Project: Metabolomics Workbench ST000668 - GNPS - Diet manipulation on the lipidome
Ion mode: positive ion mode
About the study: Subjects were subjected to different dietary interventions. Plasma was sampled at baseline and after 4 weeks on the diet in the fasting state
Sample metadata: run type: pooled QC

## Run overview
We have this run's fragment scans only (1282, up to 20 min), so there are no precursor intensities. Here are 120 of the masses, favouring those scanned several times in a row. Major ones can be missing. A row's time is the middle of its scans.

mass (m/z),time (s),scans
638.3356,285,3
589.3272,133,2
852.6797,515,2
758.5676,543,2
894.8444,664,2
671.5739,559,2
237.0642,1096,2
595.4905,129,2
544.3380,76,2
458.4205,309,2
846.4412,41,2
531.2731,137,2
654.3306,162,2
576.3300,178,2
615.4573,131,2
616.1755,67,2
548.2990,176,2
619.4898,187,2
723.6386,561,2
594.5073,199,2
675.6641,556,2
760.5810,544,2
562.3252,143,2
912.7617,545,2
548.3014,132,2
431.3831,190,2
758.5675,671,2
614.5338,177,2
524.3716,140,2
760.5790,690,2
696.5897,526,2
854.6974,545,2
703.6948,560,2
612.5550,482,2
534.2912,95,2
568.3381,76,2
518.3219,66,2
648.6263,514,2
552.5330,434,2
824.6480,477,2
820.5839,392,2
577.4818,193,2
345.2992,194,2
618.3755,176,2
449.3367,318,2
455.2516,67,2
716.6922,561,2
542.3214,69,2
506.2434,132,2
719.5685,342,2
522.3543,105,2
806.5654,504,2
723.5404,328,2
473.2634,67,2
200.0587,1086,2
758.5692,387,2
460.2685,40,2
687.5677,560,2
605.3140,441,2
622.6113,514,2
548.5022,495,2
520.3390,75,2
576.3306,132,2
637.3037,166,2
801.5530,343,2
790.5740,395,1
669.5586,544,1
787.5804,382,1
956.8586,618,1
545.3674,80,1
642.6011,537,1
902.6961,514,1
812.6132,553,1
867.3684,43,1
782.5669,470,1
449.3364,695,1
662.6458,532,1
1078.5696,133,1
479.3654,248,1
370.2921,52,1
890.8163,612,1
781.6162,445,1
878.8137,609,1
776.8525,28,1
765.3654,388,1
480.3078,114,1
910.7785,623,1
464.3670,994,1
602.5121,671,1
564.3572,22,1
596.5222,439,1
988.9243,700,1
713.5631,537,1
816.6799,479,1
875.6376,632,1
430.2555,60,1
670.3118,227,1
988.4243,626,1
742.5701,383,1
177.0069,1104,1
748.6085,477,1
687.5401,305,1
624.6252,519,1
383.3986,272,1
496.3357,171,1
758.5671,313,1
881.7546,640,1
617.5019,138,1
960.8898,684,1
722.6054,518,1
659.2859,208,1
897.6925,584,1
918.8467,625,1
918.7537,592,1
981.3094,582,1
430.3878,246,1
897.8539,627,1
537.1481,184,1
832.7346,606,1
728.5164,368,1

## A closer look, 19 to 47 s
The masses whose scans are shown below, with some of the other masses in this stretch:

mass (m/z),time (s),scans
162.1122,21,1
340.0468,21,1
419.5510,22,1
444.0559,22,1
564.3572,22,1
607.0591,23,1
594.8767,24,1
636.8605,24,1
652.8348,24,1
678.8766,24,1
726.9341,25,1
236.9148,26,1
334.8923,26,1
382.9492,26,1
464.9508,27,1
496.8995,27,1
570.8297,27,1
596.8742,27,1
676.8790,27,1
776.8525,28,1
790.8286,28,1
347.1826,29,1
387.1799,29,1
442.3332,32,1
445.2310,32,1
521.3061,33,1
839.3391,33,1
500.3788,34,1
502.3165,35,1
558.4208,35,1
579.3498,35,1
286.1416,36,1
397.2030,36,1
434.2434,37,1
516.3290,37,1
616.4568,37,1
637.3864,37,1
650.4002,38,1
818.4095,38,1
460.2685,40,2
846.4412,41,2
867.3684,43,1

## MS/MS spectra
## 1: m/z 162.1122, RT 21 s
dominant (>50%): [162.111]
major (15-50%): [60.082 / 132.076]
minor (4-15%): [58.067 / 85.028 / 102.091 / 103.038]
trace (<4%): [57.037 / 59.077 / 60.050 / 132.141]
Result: Ion formula C7H16NO3+; adduct and structure open.

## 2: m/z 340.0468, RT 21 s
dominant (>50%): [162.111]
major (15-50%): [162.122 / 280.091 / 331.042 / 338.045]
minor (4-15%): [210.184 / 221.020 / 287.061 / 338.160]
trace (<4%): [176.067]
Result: No formula scored well. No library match.

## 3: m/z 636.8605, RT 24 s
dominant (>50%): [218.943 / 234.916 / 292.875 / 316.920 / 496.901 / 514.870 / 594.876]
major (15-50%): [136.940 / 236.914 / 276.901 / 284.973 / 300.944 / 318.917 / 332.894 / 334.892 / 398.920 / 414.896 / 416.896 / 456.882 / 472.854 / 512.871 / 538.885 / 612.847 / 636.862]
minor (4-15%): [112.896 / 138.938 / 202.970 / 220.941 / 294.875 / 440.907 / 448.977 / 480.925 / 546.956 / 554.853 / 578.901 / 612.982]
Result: Likely inorganic or metal-containing ion.

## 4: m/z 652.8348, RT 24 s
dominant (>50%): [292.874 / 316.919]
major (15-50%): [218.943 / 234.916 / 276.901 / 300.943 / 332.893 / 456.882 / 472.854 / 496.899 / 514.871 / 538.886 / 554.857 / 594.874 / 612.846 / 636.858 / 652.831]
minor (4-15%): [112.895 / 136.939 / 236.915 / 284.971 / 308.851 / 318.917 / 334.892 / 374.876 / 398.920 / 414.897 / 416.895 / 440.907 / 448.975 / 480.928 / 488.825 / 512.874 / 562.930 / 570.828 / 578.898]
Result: Likely inorganic or metal-containing ion.

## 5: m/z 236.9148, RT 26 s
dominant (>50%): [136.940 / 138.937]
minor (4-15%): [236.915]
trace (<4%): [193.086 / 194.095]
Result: Best ion formula, uncertain: C3H4NaO5P2S+.

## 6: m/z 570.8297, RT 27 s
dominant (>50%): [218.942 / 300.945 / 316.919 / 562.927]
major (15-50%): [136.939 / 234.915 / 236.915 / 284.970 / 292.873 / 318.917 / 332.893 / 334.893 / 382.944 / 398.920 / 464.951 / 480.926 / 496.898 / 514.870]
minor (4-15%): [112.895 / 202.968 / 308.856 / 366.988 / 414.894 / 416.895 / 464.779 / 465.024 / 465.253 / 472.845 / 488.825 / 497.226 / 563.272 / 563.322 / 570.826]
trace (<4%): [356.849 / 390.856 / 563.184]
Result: Likely inorganic or metal-containing ion.

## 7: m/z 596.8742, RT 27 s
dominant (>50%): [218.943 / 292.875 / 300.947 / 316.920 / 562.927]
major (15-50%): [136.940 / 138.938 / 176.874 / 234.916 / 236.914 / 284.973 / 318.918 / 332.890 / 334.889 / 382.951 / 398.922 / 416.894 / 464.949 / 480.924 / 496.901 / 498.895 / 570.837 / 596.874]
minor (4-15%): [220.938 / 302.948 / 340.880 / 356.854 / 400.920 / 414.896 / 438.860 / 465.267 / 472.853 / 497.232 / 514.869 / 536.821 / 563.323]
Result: Likely inorganic or metal-containing ion.

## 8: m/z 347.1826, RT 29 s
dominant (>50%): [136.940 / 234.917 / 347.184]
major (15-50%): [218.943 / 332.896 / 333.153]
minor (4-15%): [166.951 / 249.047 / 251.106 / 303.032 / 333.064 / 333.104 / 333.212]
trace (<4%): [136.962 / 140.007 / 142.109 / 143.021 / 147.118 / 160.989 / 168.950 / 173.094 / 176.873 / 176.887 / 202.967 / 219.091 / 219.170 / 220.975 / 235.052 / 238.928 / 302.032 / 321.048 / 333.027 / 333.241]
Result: Best ion formula, uncertain: C20H27O5+. May be an in-source fragment. Much of the strong signal is not assigned to this ion.

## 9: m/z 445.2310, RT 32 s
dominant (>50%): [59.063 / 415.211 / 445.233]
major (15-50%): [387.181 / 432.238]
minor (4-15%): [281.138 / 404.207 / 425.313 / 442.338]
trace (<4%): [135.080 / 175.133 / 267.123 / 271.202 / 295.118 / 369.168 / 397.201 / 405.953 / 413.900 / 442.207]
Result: Ion formula C24H33N2O6+; adduct and structure open. Another ion of the same compound would help confirm this.

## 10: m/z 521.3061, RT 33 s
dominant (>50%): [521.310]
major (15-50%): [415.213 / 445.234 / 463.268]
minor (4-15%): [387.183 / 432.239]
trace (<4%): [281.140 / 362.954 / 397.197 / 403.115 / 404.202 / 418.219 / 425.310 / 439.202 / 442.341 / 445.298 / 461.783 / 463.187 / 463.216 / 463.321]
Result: Best ion formula, uncertain: C24H50KO9+. A better scan would help confirm this.

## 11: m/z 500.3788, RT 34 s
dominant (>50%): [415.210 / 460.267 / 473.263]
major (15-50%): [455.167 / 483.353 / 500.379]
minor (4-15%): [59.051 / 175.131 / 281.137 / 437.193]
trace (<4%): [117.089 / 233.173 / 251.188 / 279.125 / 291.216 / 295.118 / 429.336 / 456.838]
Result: Best ion formula, uncertain: C24H54NO9+. Much of the strong signal is not assigned to this ion.

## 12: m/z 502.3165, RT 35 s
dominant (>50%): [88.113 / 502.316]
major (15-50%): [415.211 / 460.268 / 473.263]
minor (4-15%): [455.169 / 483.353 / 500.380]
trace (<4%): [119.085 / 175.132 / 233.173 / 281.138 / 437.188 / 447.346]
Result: Losses from the precursor: C3H6 to 460.268. Small ions: 88.113 C5H14N+. No formula scored well. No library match.

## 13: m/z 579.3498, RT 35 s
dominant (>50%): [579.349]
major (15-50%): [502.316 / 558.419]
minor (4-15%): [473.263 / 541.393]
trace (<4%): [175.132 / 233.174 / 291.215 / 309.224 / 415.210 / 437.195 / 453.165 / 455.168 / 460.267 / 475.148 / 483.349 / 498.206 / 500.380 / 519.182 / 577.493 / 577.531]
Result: Best ion formula, uncertain: C27H56KO10+. Another ion of the same compound would help confirm this.

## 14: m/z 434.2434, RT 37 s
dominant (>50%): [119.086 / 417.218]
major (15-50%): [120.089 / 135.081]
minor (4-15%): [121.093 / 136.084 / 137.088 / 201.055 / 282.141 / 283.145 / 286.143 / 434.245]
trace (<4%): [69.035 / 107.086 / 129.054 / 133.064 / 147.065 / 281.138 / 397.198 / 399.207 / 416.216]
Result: Losses from the precursor: NH3 to 417.218. Formula candidates: C26H32N3O3+ 0.88. Top candidate: [M+H]+ of C26H31N3O3. Under C26H32N3O3+: fragment formulas: 417.218 C26H29N2O3+, 286.143 C17H20NO3+, 283.145 C17H19N2O2+, 201.055 C12H9O3+, 135.081 C9H11O+, 119.086 C9H11+. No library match.

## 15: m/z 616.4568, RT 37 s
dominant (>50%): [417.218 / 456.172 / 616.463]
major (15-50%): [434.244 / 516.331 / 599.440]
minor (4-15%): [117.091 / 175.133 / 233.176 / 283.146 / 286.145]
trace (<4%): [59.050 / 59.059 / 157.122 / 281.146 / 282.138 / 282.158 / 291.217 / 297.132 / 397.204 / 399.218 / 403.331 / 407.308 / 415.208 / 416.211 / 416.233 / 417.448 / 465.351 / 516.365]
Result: Best ion formula, uncertain: C30H66NO11+. A better scan would help confirm this.

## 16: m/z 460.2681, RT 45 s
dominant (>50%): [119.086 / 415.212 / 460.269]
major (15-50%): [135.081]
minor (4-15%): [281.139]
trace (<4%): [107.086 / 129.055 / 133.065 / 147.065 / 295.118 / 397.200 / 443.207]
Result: Best ion formula, uncertain: C26H38NO6+.
Assigned peaks:
  119.086: C9H11+
  135.081: C9H11O+
  281.139: C15H21O5+
  415.212: C24H31O6+ loss of C2H7N
  460.269: C26H38NO6+ precursor

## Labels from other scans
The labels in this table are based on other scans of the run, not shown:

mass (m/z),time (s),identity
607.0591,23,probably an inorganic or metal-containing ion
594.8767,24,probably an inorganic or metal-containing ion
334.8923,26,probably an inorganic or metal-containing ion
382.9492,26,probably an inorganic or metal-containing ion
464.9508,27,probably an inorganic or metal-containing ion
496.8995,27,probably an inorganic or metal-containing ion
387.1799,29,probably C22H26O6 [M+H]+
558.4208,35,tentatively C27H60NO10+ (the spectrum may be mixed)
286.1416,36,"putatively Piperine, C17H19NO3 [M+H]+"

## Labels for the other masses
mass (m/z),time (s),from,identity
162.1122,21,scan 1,probably C7H16NO3+
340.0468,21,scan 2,unlabelled
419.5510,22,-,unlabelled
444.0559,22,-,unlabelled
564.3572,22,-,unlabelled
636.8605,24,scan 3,probably an inorganic or metal-containing ion
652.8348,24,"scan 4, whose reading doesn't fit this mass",unlabelled
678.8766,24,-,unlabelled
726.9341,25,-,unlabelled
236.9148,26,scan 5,tentatively C3H4NaO5P2S+
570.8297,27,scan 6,probably an inorganic or metal-containing ion
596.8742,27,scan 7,probably an inorganic or metal-containing ion
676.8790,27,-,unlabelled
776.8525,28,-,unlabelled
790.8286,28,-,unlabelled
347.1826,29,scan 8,tentatively C20H27O5+ (the spectrum may be mixed)
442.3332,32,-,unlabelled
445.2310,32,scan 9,probably C24H33N2O6+
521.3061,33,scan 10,tentatively C24H50KO9+
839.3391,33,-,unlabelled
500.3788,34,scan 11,tentatively C24H54NO9+ (the spectrum may be mixed)
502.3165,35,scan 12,unlabelled
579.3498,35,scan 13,tentatively C27H56KO10+
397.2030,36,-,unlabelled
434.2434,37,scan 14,unlabelled
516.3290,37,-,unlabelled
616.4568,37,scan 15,tentatively C30H66NO11+
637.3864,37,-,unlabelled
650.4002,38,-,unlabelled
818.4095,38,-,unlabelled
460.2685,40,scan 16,tentatively C26H38NO6+
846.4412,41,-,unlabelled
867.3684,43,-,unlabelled